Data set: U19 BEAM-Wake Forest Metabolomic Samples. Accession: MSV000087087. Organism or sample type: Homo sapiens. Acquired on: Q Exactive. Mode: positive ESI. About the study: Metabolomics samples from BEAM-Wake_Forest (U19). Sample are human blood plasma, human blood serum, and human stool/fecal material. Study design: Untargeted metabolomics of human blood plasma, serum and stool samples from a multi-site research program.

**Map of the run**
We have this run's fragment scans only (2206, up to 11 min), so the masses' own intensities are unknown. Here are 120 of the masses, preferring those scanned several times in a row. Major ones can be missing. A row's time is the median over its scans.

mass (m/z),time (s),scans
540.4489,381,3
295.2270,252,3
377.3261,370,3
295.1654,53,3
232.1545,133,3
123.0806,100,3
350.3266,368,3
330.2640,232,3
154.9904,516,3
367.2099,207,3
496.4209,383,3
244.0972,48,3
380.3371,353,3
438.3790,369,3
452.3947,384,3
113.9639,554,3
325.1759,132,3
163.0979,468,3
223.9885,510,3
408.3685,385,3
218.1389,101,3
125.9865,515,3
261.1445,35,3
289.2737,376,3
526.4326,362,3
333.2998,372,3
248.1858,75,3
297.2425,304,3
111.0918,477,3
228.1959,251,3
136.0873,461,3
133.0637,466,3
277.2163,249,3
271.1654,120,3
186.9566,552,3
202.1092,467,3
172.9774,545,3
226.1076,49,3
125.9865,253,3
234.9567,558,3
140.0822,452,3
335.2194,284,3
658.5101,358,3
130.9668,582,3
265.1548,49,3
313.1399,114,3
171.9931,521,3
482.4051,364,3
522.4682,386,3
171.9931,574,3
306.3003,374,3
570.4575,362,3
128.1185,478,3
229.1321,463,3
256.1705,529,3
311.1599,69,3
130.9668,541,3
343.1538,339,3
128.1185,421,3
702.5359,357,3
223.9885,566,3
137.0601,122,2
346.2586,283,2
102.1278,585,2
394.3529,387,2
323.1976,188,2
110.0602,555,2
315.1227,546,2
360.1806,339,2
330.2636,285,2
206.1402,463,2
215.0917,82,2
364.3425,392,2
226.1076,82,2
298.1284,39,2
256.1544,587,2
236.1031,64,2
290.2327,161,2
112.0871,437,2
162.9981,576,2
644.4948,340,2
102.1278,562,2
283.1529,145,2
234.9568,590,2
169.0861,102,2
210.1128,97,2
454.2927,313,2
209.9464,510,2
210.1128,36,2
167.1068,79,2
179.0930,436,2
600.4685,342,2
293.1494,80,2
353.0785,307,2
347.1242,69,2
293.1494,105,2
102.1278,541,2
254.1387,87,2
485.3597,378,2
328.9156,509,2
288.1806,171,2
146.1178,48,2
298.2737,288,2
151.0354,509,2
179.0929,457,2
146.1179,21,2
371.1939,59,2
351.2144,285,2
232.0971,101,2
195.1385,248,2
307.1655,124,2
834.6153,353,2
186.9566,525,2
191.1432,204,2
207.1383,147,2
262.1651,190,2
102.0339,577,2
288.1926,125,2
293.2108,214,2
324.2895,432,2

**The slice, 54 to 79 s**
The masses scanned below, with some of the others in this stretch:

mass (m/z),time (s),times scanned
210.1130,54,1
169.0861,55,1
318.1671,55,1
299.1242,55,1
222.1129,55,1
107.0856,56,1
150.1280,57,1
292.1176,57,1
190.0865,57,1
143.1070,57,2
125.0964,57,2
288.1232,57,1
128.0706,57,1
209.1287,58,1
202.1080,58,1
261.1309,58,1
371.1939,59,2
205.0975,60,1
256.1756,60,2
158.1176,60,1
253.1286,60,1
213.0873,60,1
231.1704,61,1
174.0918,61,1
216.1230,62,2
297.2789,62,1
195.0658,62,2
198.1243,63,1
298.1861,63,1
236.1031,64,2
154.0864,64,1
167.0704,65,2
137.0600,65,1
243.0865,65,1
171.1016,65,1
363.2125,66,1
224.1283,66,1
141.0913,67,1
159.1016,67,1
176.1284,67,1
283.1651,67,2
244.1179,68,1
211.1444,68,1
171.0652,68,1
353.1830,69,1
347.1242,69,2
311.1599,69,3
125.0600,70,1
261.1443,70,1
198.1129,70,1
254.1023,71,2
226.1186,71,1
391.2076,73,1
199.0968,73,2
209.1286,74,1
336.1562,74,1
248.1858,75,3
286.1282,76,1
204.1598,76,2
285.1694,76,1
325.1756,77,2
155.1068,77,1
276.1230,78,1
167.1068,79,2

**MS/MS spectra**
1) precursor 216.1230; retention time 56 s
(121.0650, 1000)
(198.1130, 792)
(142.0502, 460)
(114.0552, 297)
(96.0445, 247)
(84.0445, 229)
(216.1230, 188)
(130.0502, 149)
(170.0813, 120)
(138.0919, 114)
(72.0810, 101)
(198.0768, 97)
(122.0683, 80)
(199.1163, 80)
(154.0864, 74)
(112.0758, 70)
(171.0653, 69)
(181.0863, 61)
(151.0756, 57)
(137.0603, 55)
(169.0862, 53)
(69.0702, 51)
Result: Likely formula C10H17NO4 ([M+H]+, ion C10H18NO4+). Estimated probability 0.97.
Peaks: 69.0702 C5H9+ (C5H9NO4 lost); 72.0810 C4H10N+ (C6H8O4 lost); 84.0445 C4H6NO+ (C6H12O3 lost); 96.0445 C5H6NO+ (C5H12O3 lost); 112.0758 C6H10NO+ (C4H8O3 lost); 114.0552 C5H8NO2+ (C5H10O2 lost); 121.0650 C8H9O+; 130.0502 C5H8NO3+ (C5H10O lost); 137.0603 C8H9O2+; 138.0919 C8H12NO+ (C2H6O3 lost); 142.0502 C6H8NO3+ (C4H10O lost); 151.0756 C9H11O2+; 154.0864 C8H12NO2+ (C2H6O2 lost); 169.0862 C9H13O3+ (CH5NO lost); 170.0813 C8H12NO3+ (C2H6O lost); 171.0653 C8H11O4+ (C2H7N lost); 181.0863 C10H13O3+ (H2O + NH3 lost); 198.1130 C10H16NO3+ (H2O lost); 216.1230 C10H18NO4+ (precursor)
Chance of each structure for C10H17NO4 [M+H]+: CC(C)(O)CCN1C(=O)CCC1C(=O)O (0.42); something else (0.58)

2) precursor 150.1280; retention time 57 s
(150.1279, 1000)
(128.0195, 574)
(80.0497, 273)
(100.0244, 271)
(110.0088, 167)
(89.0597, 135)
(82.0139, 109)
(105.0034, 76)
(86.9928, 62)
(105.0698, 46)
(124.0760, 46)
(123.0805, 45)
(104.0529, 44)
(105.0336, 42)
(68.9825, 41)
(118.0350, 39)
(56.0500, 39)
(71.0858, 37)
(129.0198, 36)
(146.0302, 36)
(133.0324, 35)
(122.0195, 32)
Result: Tentative composition C10H16N+. This spectrum alone may not be enough to confirm it.

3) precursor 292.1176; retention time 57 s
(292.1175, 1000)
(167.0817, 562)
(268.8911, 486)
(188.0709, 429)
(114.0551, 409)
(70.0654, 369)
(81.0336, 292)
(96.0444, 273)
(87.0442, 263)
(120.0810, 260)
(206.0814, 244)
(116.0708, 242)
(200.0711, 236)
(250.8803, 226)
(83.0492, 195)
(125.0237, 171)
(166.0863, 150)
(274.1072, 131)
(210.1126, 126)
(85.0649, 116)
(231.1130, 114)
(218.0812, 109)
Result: Losses from the precursor: H2O to 274.1072. Small ions: 167.0817 C8H11N2O2+, 125.0237 C6H5O3+, 120.0810 C8H10N+, 116.0708 C5H10NO2+, 114.0551 C5H8NO2+, 96.0444 C5H6NO+, 87.0442 C4H7O2+, 85.0649 C5H9O+, 83.0492 C5H7O+, 81.0336 C5H5O+, 70.0654 C4H8N+. Often a marker: 120.0810 (phenylalanine immonium), 70.0654 (proline immonium); isomers are possible. Formula: undetermined. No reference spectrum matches.

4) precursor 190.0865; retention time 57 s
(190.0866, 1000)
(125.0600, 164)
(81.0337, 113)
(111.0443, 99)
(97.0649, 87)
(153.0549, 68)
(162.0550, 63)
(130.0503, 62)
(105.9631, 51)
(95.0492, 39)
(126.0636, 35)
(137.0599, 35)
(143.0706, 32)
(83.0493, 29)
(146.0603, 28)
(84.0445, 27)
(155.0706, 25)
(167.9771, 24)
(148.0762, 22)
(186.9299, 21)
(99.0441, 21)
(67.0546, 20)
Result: Tentative composition C11H12NO2+. Estimated probability 0.76.
Peaks: 67.0546 C5H7+ (C6H5NO2 lost); 81.0337 C5H5O+ (C6H7NO lost); 83.0493 C5H7O+ (C6H5NO lost); 84.0445 C4H6NO+ (C7H6O lost); 95.0492 C6H7O+ (C5H5NO lost); 97.0649 C6H9O+ (C5H3NO lost); 99.0441 C5H7O2+ (C6H5N lost); 111.0443 C6H7O2+ (C5H5N lost); 125.0600 C7H9O2+ (C4H3N lost); 137.0599 C8H9O2+ (C3H3N lost); 146.0603 C9H8NO+ (C2H4O lost); 148.0762 C9H10NO+ (C2H2O lost); 162.0550 C9H8NO2+ (C2H4 lost); 190.0866 C11H12NO2+ (precursor)

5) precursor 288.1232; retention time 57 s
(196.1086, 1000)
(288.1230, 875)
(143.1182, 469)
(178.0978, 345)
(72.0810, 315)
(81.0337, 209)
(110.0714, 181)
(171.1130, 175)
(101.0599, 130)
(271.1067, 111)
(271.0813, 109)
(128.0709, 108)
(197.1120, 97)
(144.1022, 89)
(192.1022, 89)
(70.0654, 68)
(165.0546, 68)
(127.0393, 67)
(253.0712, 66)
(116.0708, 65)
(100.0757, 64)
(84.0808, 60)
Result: Tentative composition C16H18NO4+. This spectrum alone may not be enough to confirm it.

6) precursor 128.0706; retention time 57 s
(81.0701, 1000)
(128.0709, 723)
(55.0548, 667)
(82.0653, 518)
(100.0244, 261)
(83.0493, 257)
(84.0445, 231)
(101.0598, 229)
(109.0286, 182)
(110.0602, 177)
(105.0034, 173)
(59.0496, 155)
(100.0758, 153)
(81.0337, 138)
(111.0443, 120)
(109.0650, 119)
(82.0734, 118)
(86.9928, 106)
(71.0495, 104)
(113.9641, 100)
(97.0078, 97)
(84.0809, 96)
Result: Ion formula C6H10NO2+; adduct and structure open. Estimated probability 0.99.
Peaks: 55.0548 C4H7+ (C2H3NO2 lost); 59.0496 C3H7O+ (C3H3NO lost); 71.0495 C4H7O+ (C2H3NO lost); 81.0337 C5H5O+ (CH5NO lost); 82.0653 C5H8N+ (CH2O2 lost); 83.0493 C5H7O+ (CH3NO lost); 84.0445 C4H6NO+ (C2H4O lost); 84.0809 C5H10N+ (CO2 lost); 100.0758 C5H10NO+ (CO lost); 101.0598 C5H9O2+ (HCN lost); 110.0602 C6H8NO+ (H2O lost); 111.0443 C6H7O2+ (NH3 lost); 128.0709 C6H10NO2+ (precursor)

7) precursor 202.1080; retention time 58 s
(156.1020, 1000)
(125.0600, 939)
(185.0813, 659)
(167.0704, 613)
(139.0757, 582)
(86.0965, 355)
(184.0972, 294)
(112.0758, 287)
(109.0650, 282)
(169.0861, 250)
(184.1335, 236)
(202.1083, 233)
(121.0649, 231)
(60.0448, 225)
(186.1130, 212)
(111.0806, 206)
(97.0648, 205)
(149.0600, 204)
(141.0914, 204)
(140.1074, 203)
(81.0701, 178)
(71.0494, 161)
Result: Ion formula C9H16NO4+; adduct and structure open. Estimated probability 0.99.
Peaks: 71.0494 C4H7O+ (C5H9NO3 lost); 81.0701 C6H9+ (C3H7NO4 lost); 97.0648 C6H9O+ (C3H7NO3 lost); 109.0650 C7H9O+ (C2H7NO3 lost); 111.0806 C7H11O+ (C2H5NO3 lost); 121.0649 C8H9O+; 125.0600 C7H9O2+ (C2H7NO2 lost); 139.0757 C8H11O2+ (CH5NO2 lost); 141.0914 C8H13O2+ (CH3NO2 lost); 149.0600 C9H9O2+ (2 H2O + NH3 lost); 156.1020 C8H14NO2+ (CH2O2 lost); 167.0704 C9H11O3+ (H2O + NH3 lost); 184.0972 C9H14NO3+ (H2O lost); 185.0813 C9H13O4+ (NH3 lost); 202.1083 C9H16NO4+ (precursor)

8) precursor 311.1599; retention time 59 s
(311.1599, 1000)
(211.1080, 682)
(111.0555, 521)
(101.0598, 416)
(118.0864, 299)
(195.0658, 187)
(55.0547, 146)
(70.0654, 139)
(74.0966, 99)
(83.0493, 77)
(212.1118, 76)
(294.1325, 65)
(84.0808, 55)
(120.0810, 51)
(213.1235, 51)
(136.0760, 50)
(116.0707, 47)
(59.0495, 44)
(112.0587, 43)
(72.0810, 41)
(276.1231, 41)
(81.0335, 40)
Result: Best formula C15H22N2O5 as [M+H]+; not identified further.
Peaks: 55.0547 C4H7+; 59.0495 C3H7O+; 70.0654 C4H8N+; 72.0810 C4H10N+; 74.0966 C4H12N+; 81.0335 C5H5O+; 83.0493 C5H7O+; 84.0808 C5H10N+; 101.0598 C5H9O2+; 111.0555 C5H7N2O+; 116.0707 C5H10NO2+ (C10H13NO3 lost); 118.0864 C5H12NO2+ (C10H11NO3 lost); 120.0810 C8H10N+ (C7H13NO5 lost); 136.0760 C8H10NO+ (C7H13NO4 lost); 195.0658 C10H11O4+ (C5H12N2O lost); 211.1080 C10H15N2O3+ (C5H8O2 lost); 213.1235 C10H17N2O3+ (C5H6O2 lost); 276.1231 C15H18NO4+ (H2O + NH3 lost); 311.1599 C15H23N2O5+ (precursor)

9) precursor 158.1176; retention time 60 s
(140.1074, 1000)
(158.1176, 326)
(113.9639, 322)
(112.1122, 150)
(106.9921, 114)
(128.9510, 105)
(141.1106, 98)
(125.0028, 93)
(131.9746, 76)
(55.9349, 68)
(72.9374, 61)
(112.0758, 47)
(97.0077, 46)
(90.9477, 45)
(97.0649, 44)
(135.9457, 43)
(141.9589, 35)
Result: Ion formula C8H16NO2+; adduct and structure open. Estimated probability 1.00.
Peaks: 97.0649 C6H9O+ (C2H7NO lost); 112.0758 C6H10NO+ (C2H6O lost); 112.1122 C7H14N+ (CH2O2 lost); 140.1074 C8H14NO+ (H2O lost); 158.1176 C8H16NO2+ (precursor)

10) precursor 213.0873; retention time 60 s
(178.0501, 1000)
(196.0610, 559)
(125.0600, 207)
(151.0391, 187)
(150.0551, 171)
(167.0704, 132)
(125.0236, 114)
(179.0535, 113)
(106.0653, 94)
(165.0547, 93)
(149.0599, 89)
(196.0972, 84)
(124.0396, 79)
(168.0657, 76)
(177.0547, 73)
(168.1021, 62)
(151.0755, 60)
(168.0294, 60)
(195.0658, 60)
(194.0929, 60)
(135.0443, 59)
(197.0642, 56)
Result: Likely formula C9H9NO4 ([M+NH4]+, ion C9H13N2O4+). Estimated probability 0.75.
Peaks: 106.0653 C7H8N+ (C2H5NO4 lost); 124.0396 C6H6NO2+ (C3H7NO2 lost); 125.0236 C6H5O3+ (C3H8N2O lost); 125.0600 C7H9O2+ (C2H4N2O2 lost); 135.0443 C8H7O2+ (CH6N2O2 lost); 150.0551 C8H8NO2+ (CH5NO2 lost); 151.0391 C8H7O3+ (CH6N2O lost); 168.0294 C7H6NO4+ (C2H7N lost); 168.0657 C8H10NO3+ (CH3NO lost); 178.0501 C9H8NO3+ (H2O + NH3 lost); 196.0610 C9H10NO4+ (NH3 lost)
Chance of each structure for C9H9NO4 [M+NH4]+: N-Acetyl Mesalazine, CC(=O)Nc1ccc(O)c(C(=O)O)c1 (0.06); 2-Hydroxy-7-methoxy-2H-1,4-benzoxazin-3(4H)-one, COc1ccc2c(c1)OC(O)C(=O)N2 (0.04); something else (0.90)

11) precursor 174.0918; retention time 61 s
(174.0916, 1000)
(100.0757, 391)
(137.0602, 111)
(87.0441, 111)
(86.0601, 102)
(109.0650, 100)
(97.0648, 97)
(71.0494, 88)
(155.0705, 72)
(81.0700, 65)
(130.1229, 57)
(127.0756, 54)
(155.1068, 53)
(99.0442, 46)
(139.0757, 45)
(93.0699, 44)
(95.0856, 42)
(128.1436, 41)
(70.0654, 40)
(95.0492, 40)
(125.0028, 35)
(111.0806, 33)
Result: Small ions: 95.0856 C7H11+, 95.0492 C6H7O+, 93.0699 C7H9+, 81.0700 C6H9+. Ranked ion formulas (unconfirmed): C11H12NO+, score 0.30. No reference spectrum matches.

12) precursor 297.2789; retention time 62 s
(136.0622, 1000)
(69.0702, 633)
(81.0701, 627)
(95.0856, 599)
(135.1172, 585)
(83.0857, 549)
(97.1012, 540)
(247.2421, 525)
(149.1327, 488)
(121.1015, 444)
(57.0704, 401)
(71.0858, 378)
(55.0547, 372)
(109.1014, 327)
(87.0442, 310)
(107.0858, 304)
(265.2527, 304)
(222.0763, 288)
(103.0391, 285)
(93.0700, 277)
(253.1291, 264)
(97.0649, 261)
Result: Losses from the precursor: CH4O to 265.2527. Small ions: 109.1014 C8H13+, 97.1012 C7H13+, 97.0649 C6H9O+, 95.0856 C7H11+, 93.0700 C7H9+, 87.0442 C4H7O2+, 83.0857 C6H11+, 81.0701 C6H9+, 71.0858 C5H11+, 69.0702 C5H9+, 57.0704 C4H9+, 55.0547 C4H7+. Formula: undetermined. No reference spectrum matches.

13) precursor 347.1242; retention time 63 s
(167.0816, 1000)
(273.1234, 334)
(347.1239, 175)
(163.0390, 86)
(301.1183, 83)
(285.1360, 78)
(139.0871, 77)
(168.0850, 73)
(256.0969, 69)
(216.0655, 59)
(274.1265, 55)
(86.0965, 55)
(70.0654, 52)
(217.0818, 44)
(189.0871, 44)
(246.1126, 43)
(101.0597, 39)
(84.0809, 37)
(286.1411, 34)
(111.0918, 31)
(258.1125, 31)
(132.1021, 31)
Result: Likely formula C17H18N2O6 ([M+H]+, ion C17H19N2O6+). Estimated probability 0.93.
Peaks: 70.0654 C4H8N+; 86.0965 C5H12N+; 139.0871 C7H11N2O+; 163.0390 C9H7O3+ (C8H12N2O3 lost); 167.0816 C8H11N2O2+ (C9H8O4 lost); 189.0871 C7H13N2O4+ (C10H6O2 lost); 216.0655 C12H10NO3+ (C5H9NO3 lost); 217.0818 C8H13N2O5+ (C9H6O lost); 246.1126 C14H16NO3+ (C3H3NO3 lost); 256.0969 C15H14NO3+ (C2H5NO3 lost); 273.1234 C15H17N2O3+ (C2H2O3 lost); 301.1183 C16H17N2O4+ (CH2O2 lost); 347.1239 C17H19N2O6+ (precursor)

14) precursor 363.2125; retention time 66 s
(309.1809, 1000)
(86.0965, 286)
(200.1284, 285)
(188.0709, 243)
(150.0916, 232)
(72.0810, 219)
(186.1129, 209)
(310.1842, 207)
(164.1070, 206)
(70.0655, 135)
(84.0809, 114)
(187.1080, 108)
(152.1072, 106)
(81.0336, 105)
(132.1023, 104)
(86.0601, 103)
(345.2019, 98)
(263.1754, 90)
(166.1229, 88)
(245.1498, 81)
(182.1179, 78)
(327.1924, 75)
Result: Likely formula C16H30N2O7 ([M+H]+, ion C16H31N2O7+). Estimated probability 0.82.
Peaks: 70.0655 C4H8N+; 72.0810 C4H10N+; 81.0336 C5H5O+; 84.0809 C5H10N+; 86.0601 C4H8NO+; 86.0965 C5H12N+; 132.1023 C6H14NO2+; 150.0916 C9H12NO+; 152.1072 C9H14NO+; 164.1070 C10H14NO+; 166.1229 C10H16NO+ (C6H15NO6 lost); 182.1179 C10H16NO2+ (C6H15NO5 lost); 186.1129 C9H16NO3+ (C7H15NO4 lost); 187.1080 C8H15N2O3+ (C8H16O4 lost); 188.0709 C11H10NO2+; 200.1284 C10H18NO3+ (C6H13NO4 lost); 245.1498 C11H21N2O4+ (C5H10O3 lost); 263.1754 C15H23N2O2+; 309.1809 C16H25N2O4+ (3 H2O lost); 327.1924 C16H27N2O5+ (2 H2O lost); 345.2019 C16H29N2O6+ (H2O lost)

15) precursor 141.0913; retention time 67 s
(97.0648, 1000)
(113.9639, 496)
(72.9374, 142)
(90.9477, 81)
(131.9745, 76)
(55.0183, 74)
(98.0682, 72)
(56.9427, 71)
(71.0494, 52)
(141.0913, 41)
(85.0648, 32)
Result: Ion formula C8H13O2+; adduct and structure open. Estimated probability 1.00.
Peaks: 55.0183 C3H3O+ (C5H10O lost); 71.0494 C4H7O+ (C4H6O lost); 97.0648 C6H9O+ (C2H4O lost); 141.0913 C8H13O2+ (precursor)
Chance of each structure for C8H12O2 [M+H]+: ethenyl hex-2-enoate, C=COC(=O)C=CCCC (0.23); 6-ethenoxyhex-1-en-3-one, C=COCCCC(=O)C=C (0.07); CCCC=CC(=O)CC=O (in silico) (0.05); 5-oxooct-6-enal, CC=CC(=O)CCCC=O (0.04); ethenyl 4-methylpent-2-enoate, C=COC(=O)C=CC(C)C (0.04); something else (0.57)

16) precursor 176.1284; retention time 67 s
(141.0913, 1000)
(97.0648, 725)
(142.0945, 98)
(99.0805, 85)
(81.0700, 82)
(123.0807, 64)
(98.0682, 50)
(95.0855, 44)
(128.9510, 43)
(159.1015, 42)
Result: Likely formula C8H14O3 ([M+NH4]+, ion C8H18NO3+). Estimated probability 0.96.
Peaks: 81.0700 C6H9+; 95.0855 C7H11+; 97.0648 C6H9O+; 99.0805 C6H11O+ (C2H7NO2 lost); 123.0807 C8H11O+ (2 H2O + NH3 lost); 141.0913 C8H13O2+ (H2O + NH3 lost); 159.1015 C8H15O3+ (NH3 lost)
Chance of each structure for C8H14O3 [M+NH4]+: 5-ethyl-5-[(1R)-1-hydroxyethyl]oxolan-2-one, CCC1(C(C)O)CCC(=O)O1 (0.05); 4-ethyl-5-oxohexanoic acid, CCC(CCC(=O)O)C(C)=O (0.05); 6-(1-hydroxyethyl)-5-methyloxan-2-one, CC(O)C1OC(=O)CCC1C (0.04); something else (0.86)

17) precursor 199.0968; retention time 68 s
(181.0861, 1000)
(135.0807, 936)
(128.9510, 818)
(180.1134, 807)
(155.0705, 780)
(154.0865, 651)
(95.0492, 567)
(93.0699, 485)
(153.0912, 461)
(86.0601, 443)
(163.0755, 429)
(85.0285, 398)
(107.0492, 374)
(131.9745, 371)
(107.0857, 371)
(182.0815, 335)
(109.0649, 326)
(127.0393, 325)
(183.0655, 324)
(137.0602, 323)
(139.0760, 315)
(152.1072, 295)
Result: Ion formula C10H15O4+; adduct and structure open. Estimated probability 0.99.
Peaks: 85.0285 C4H5O2+ (C6H10O2 lost); 93.0699 C7H9+ (C3H6O4 lost); 95.0492 C6H7O+ (C4H8O3 lost); 107.0492 C7H7O+ (C3H8O3 lost); 107.0857 C8H11+ (C2H4O4 lost); 109.0649 C7H9O+ (C3H6O3 lost); 127.0393 C6H7O3+ (C4H8O lost); 135.0807 C9H11O+ (CH2O2 + H2O lost); 137.0602 C8H9O2+ (C2H6O2 lost); 139.0760 C8H11O2+ (C2H4O2 lost); 153.0912 C9H13O2+ (CH2O2 lost); 155.0705 C8H11O3+ (C2H4O lost); 163.0755 C10H11O2+ (2 H2O lost); 181.0861 C10H13O3+ (H2O lost); 183.0655 C9H11O4+ (CH4 lost)

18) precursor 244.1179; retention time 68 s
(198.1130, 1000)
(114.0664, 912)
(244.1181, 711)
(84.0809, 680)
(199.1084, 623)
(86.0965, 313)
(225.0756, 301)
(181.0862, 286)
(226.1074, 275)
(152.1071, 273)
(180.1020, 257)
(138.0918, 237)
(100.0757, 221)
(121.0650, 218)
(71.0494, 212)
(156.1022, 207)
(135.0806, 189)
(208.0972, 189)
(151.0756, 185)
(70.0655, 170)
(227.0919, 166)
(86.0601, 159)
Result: Likely formula C11H17NO5 ([M+H]+, ion C11H18NO5+). Estimated probability 0.90. Class: Carboxylic acids and derivatives.
Peaks: 70.0655 C4H8N+ (C7H10O5 lost); 71.0494 C4H7O+ (C7H11NO4 lost); 84.0809 C5H10N+ (C6H8O5 lost); 86.0601 C4H8NO+ (C7H10O4 lost); 86.0965 C5H12N+ (C6H6O5 lost); 100.0757 C5H10NO+ (C6H8O4 lost); 121.0650 C8H9O+ (C3H9NO4 lost); 135.0806 C9H11O+ (C2H7NO4 lost); 138.0918 C8H12NO+ (C3H6O4 lost); 151.0756 C9H11O2+ (C2H7NO3 lost); 152.1071 C9H14NO+ (C2H4O4 lost); 156.1022 C8H14NO2+ (C3H4O3 lost); 180.1020 C10H14NO2+ (CH2O2 + H2O lost); 181.0862 C10H13O3+ (CH5NO2 lost); 198.1130 C10H16NO3+ (CH2O2 lost); 208.0972 C11H14NO3+ (2 H2O lost); 226.1074 C11H16NO4+ (H2O lost); 227.0919 C11H15O5+ (NH3 lost); 244.1181 C11H18NO5+ (precursor)
Chance of each structure for C11H17NO5 [M+H]+: CC(C)C(NC(=O)CC=CCC(=O)O)C(=O)O (in silico) (0.14); something else (0.86)

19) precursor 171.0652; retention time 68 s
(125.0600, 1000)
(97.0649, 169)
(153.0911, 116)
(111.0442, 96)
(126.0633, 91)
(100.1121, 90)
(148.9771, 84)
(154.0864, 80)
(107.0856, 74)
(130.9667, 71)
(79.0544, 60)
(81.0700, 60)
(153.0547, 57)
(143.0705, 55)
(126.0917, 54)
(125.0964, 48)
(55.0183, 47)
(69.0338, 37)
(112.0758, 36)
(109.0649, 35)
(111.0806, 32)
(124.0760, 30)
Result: Likely formula C8H10O4 ([M+H]+, ion C8H11O4+). Estimated probability 0.93.
Peaks: 55.0183 C3H3O+ (C5H8O3 lost); 79.0544 C6H7+ (C2H4O4 lost); 81.0700 C6H9+ (C2H2O4 lost); 97.0649 C6H9O+ (C2H2O3 lost); 111.0442 C6H7O2+ (C2H4O2 lost); 125.0600 C7H9O2+ (CH2O2 lost); 143.0705 C7H11O3+ (CO lost); 153.0547 C8H9O3+ (H2O lost)

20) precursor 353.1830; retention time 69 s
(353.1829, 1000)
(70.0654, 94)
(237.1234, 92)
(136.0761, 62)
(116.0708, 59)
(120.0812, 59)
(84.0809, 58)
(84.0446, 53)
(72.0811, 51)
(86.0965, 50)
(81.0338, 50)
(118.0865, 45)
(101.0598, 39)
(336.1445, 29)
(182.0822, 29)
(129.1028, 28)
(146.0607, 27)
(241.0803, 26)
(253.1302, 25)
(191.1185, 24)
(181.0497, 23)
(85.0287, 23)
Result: Small ions: 136.0761 C8H10NO+, 129.1028 C6H13N2O+, 120.0812 C8H10N+, 118.0865 C5H12NO2+, 116.0708 C5H10NO2+, 101.0598 C5H9O2+, 86.0965 C5H12N+, 85.0287 C4H5O2+, 84.0809 C5H10N+, 84.0446 C4H6NO+, 81.0338 C5H5O+, 72.0811 C4H10N+, 70.0654 C4H8N+. Often a marker: 136.0761 (tyrosine immonium), 120.0812 (phenylalanine immonium), 86.0965 (leucine or isoleucine immonium); isomers are possible. Formula: undetermined. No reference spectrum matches.

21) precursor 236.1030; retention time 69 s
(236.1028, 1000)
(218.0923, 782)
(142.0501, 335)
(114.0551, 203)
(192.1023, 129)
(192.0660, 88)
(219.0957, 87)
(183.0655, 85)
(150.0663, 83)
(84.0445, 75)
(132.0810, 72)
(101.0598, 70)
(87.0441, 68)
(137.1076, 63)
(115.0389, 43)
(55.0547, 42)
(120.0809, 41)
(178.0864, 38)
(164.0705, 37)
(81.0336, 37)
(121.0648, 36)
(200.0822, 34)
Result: Likely formula C11H13N3O3 ([M+H]+, ion C11H14N3O3+). Estimated probability 0.71.
Peaks: 55.0547 C4H7+ (C7H7N3O3 lost); 81.0336 C5H5O+ (C6H9N3O2 lost); 84.0445 C4H6NO+ (C7H8N2O2 lost); 87.0441 C4H7O2+ (C7H7N3O lost); 101.0598 C5H9O2+ (C6H5N3O lost); 114.0551 C5H8NO2+ (C6H6N2O lost); 115.0389 C5H7O3+ (C6H7N3 lost); 120.0809 C8H10N+ (C3H4N2O3 lost); 121.0648 C8H9O+ (C3H5N3O2 lost); 132.0810 C9H10N+ (C2H4N2O3 lost); 137.1076 C8H13N2+ (C3HNO3 lost); 142.0501 C6H8NO3+ (C5H6N2 lost); 150.0663 C7H8N3O+ (C4H6O2 lost); 164.0705 C9H10NO2+ (C2H4N2O lost); 178.0864 C10H12NO2+ (CH2N2O lost); 192.0660 C10H10NO3+ (CH4N2 lost); 200.0822 C11H10N3O+ (2 H2O lost); 218.0923 C11H12N3O2+ (H2O lost); 236.1028 C11H14N3O3+ (precursor)
Chance of each structure for C11H13N3O3 [M+H]+: 4-[(2-oxo-1,3-dihydrobenzimidazol-5-yl)amino]butanoic acid, O=C(O)CCCNc1ccc2[nH]c(=O)[nH]c2c1 (0.17); something else (0.83)

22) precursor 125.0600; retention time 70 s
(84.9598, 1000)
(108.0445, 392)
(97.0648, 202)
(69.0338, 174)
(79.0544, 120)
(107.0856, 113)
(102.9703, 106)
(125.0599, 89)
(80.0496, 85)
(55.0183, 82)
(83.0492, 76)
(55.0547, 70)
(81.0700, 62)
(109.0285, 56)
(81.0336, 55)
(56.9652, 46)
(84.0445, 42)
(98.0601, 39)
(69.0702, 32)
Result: Ion formula C7H9O2+; adduct and structure open. Possibly formed in the source. Much of the strong signal is not assigned to this ion.

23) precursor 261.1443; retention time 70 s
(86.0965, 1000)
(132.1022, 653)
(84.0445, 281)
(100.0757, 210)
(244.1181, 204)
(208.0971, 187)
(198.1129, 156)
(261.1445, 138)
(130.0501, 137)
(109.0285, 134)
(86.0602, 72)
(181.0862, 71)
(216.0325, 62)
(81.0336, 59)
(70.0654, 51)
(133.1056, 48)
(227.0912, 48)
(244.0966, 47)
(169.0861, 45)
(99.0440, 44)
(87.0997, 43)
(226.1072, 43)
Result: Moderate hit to gamma-Glutamylleucine, CC(C)CC(NC(=O)CCC(N)C(=O)O)C(=O)O; C11H20N2O5 as [M+H]+. The formula is firmer than the structure.
Peaks: 84.0445 C4H6NO+ (C7H15NO4 lost); 86.0602 C4H8NO+ (C7H13NO4 lost); 86.0965 C5H12N+ (C6H9NO5 lost); 130.0501 C5H8NO3+ (C6H13NO2 lost); 132.1022 C6H14NO2+ (C5H7NO3 lost); 169.0861 C9H13O3+ (C2H8N2O2 lost); 198.1129 C10H16NO3+ (CH5NO2 lost); 244.1181 C11H18NO5+ (NH3 lost); 261.1445 C11H21N2O5+ (precursor)

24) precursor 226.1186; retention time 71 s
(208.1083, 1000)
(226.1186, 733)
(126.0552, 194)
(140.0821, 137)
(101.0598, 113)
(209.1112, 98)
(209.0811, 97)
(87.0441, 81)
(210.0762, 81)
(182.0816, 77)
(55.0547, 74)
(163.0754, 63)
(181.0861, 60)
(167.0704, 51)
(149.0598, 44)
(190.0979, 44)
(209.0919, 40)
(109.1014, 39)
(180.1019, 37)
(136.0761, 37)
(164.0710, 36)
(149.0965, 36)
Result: Likely formula C10H15N3O3 ([M+H]+, ion C10H16N3O3+). Estimated probability 0.93.
Peaks: 55.0547 C4H7+ (C6H9N3O3 lost); 87.0441 C4H7O2+ (C6H9N3O lost); 101.0598 C5H9O2+ (C5H7N3O lost); 126.0552 C6H8NO2+ (C4H8N2O lost); 140.0821 C6H10N3O+ (C4H6O2 lost); 149.0598 C9H9O2+ (CH7N3O lost); 167.0704 C9H11O3+ (CH5N3 lost); 182.0816 C9H12NO3+ (CH4N2 lost); 190.0979 C10H12N3O+ (2 H2O lost); 208.1083 C10H14N3O2+ (H2O lost); 226.1186 C10H16N3O3+ (precursor)

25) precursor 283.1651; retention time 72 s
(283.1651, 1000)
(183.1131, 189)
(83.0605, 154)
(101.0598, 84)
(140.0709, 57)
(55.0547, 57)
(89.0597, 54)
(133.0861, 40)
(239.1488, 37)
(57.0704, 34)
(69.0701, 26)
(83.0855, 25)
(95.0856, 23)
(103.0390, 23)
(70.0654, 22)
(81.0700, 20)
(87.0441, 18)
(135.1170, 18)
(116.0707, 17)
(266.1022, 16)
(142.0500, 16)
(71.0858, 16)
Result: Tentative composition C14H23N2O4+. Estimated probability 0.64.
Peaks: 55.0547 C4H7+; 57.0704 C4H9+; 69.0701 C5H9+; 70.0654 C4H8N+; 71.0858 C5H11+; 81.0700 C6H9+; 83.0605 C4H7N2+; 83.0855 C6H11+; 87.0441 C4H7O2+ (C10H16N2O2 lost); 95.0856 C7H11+ (C7H12N2O4 lost); 101.0598 C5H9O2+ (C9H14N2O2 lost); 103.0390 C4H7O3+ (C10H16N2O lost); 116.0707 C5H10NO2+ (C9H13NO2 lost); 135.1170 C10H15+ (C4H8N2O4 lost); 140.0709 C7H10NO2+ (C7H13NO2 lost); 142.0500 C6H8NO3+ (C8H15NO lost); 183.1131 C9H15N2O2+ (C5H8O2 lost); 283.1651 C14H23N2O4+ (precursor)

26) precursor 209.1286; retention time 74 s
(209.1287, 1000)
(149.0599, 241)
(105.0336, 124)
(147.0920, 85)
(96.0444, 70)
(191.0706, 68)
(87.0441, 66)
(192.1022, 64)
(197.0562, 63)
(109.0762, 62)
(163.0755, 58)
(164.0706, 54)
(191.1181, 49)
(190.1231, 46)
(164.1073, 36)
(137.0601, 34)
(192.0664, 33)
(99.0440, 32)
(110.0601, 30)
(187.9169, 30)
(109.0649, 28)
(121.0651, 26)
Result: Ion formula C11H17N2O2+; adduct and structure open. Estimated probability 0.98.
Peaks: 87.0441 C4H7O2+ (C7H10N2 lost); 96.0444 C5H6NO+ (C6H11NO lost); 99.0440 C5H7O2+ (C6H10N2 lost); 105.0336 C7H5O+ (C4H12N2O lost); 109.0649 C7H9O+ (C4H8N2O lost); 109.0762 C6H9N2+ (C5H8O2 lost); 110.0601 C6H8NO+ (C5H9NO lost); 121.0651 C8H9O+ (C3H8N2O lost); 137.0601 C8H9O2+ (C3H8N2 lost); 147.0920 C9H11N2+ (C2H6O2 lost); 149.0599 C9H9O2+ (C2H8N2 lost); 163.0755 C10H11O2+ (CH6N2 lost); 164.0706 C9H10NO2+ (C2H7N lost); 164.1073 C10H14NO+ (CH3NO lost); 191.1181 C11H15N2O+ (H2O lost); 192.1022 C11H14NO2+ (NH3 lost); 209.1287 C11H17N2O2+ (precursor)

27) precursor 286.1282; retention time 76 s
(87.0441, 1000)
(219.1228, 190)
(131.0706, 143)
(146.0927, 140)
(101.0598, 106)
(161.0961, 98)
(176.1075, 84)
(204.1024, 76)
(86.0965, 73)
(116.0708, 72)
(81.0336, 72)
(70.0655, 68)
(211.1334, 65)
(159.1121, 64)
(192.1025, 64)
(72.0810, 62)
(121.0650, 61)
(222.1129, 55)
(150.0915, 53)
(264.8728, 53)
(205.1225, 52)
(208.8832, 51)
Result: Ion formula C13H20NO6+; adduct and structure open. Estimated probability 0.96.
Peaks: 70.0655 C4H8N+; 72.0810 C4H10N+; 81.0336 C5H5O+; 86.0965 C5H12N+; 87.0441 C4H7O2+ (C9H13NO4 lost); 101.0598 C5H9O2+ (C8H11NO4 lost); 116.0708 C5H10NO2+ (C8H10O4 lost); 121.0650 C8H9O+ (C5H11NO5 lost); 131.0706 C6H11O3+ (C7H9NO3 lost); 150.0915 C9H12NO+ (C4H8O5 lost); 161.0961 C11H13O+ (C2H7NO5 lost); 176.1075 C11H14NO+ (C2H6O5 lost); 192.1025 C11H14NO2+ (C2H6O4 lost); 204.1024 C12H14NO2+; 211.1334 C12H19O3+ (CHNO3 lost); 219.1228 C10H19O5+ (C3HNO lost); 222.1129 C12H16NO3+ (CH2O2 + H2O lost)

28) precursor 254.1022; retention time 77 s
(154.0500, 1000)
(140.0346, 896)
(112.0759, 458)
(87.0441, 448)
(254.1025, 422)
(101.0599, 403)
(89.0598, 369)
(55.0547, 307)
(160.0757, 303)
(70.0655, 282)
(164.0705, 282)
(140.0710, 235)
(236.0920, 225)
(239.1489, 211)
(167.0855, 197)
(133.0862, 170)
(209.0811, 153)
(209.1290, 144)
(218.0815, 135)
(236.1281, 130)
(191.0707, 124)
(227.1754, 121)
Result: Likely formula C12H15NO5 ([M+H]+, ion C12H16NO5+). Estimated probability 0.92.
Peaks: 55.0547 C4H7+ (C8H9NO5 lost); 70.0655 C4H8N+ (C8H8O5 lost); 87.0441 C4H7O2+ (C8H9NO3 lost); 89.0598 C4H9O2+ (C8H7NO3 lost); 101.0599 C5H9O2+ (C7H7NO3 lost); 112.0759 C6H10NO+ (C6H6O4 lost); 133.0862 C6H13O3+ (C6H3NO2 lost); 140.0346 C6H6NO3+ (C6H10O2 lost); 140.0710 C7H10NO2+ (C5H6O3 lost); 154.0500 C7H8NO3+ (C5H8O2 lost); 160.0757 C10H10NO+ (C2H6O4 lost); 164.0705 C9H10NO2+ (C3H6O3 lost); 191.0707 C11H11O3+ (CH5NO2 lost); 209.0811 C11H13O4+ (CH3NO lost); 218.0815 C12H12NO3+ (2 H2O lost); 236.0920 C12H14NO4+ (H2O lost); 254.1025 C12H16NO5+ (precursor)

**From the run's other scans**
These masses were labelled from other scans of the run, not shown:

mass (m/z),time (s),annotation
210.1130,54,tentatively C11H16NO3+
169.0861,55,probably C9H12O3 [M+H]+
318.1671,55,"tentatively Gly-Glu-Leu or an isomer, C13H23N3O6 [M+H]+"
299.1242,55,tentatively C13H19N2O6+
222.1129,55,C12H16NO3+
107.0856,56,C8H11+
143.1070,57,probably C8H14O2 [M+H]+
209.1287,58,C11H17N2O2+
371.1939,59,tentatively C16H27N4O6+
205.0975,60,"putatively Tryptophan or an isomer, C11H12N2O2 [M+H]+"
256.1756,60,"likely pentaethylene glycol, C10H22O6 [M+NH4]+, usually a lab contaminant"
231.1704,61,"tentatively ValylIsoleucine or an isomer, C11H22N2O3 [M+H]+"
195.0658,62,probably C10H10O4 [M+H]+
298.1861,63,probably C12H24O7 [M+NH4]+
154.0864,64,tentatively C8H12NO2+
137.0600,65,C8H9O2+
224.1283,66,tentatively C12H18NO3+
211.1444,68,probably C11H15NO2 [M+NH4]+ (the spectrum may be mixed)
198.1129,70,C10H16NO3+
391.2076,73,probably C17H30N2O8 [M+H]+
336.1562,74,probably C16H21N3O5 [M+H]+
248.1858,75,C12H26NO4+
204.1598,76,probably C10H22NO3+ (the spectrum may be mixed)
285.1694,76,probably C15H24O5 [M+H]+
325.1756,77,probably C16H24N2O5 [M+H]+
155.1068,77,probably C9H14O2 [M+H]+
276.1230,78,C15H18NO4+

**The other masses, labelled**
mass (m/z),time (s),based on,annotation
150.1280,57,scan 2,tentatively C10H16N+
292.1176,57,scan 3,unlabelled
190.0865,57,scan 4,tentatively C11H12NO2+
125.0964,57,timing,probably [M+H-H2O]+ of the molecule that gives 143.1070 (C8H14O2)
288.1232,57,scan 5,tentatively C16H18NO4+
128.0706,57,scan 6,C6H10NO2+
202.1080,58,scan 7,C9H16NO4+
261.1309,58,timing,"probably [M+Na]+ of the molecule that gives 256.1756 (likely pentaethylene glycol), usually a lab contaminant"
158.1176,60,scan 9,C8H16NO2+
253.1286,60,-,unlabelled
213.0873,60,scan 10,probably C9H9NO4 [M+NH4]+
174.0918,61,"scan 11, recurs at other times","unlabelled (perhaps background, or a peak's tail)"
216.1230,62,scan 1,probably C10H17NO4 [M+H]+
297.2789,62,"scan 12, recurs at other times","unlabelled (perhaps background, or a peak's tail)"
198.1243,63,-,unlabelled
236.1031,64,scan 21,probably C11H13N3O3 [M+H]+
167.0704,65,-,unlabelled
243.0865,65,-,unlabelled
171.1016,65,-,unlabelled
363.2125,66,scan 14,probably C16H30N2O7 [M+H]+
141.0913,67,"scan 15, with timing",probably [M+H-H2O]+ of the molecule that gives 176.1284 (C8H14O3)
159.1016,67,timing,probably [M+H]+ of the molecule that gives 176.1284 (C8H14O3)
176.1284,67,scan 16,probably C8H14O3 [M+NH4]+
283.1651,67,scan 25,tentatively C14H23N2O4+
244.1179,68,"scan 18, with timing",probably [M+H-NH3]+ of the molecule that gives 261.1443 (tentatively gamma-Glutamylleucine or an isomer)
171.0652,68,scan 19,probably C8H10O4 [M+H]+
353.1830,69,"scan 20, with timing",probably [M+NH4]+ of the molecule that gives 336.1562 (C16H21N3O5)
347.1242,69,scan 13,probably C17H18N2O6 [M+H]+
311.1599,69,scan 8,probably C15H22N2O5 [M+H]+
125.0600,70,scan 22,probably C7H9O2+ (the spectrum may be mixed)
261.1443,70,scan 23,"tentatively gamma-Glutamylleucine or an isomer, C11H20N2O5 [M+H]+"
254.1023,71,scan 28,probably C12H15NO5 [M+H]+
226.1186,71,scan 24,probably C10H15N3O3 [M+H]+
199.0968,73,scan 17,C10H15O4+
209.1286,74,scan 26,C11H17N2O2+
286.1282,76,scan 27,C13H20NO6+
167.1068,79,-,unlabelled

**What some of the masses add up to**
- At 57 s, 2 masses probably come from one molecule, C8H14O2: 143.1070 [M+H]+ and 125.0964 [M+H-H2O]+.
- At 60 s, 2 masses probably come from one molecule, likely pentaethylene glycol (C10H22O6), usually a lab contaminant: 256.1756 [M+NH4]+ and 261.1309 [M+Na]+.
- At 67 s, 3 masses probably come from one molecule, C8H14O3: 176.1284 [M+NH4]+, 159.1016 [M+H]+ and 141.0913 [M+H-H2O]+.
- At 70 s, 2 masses probably come from one molecule, tentatively gamma-Glutamylleucine or an isomer (C11H20N2O5): 261.1443 [M+H]+ and 244.1179 [M+H-NH3]+.
- At 74 s, 2 masses probably come from one molecule, C16H21N3O5: 336.1562 [M+H]+ and 353.1830 [M+NH4]+.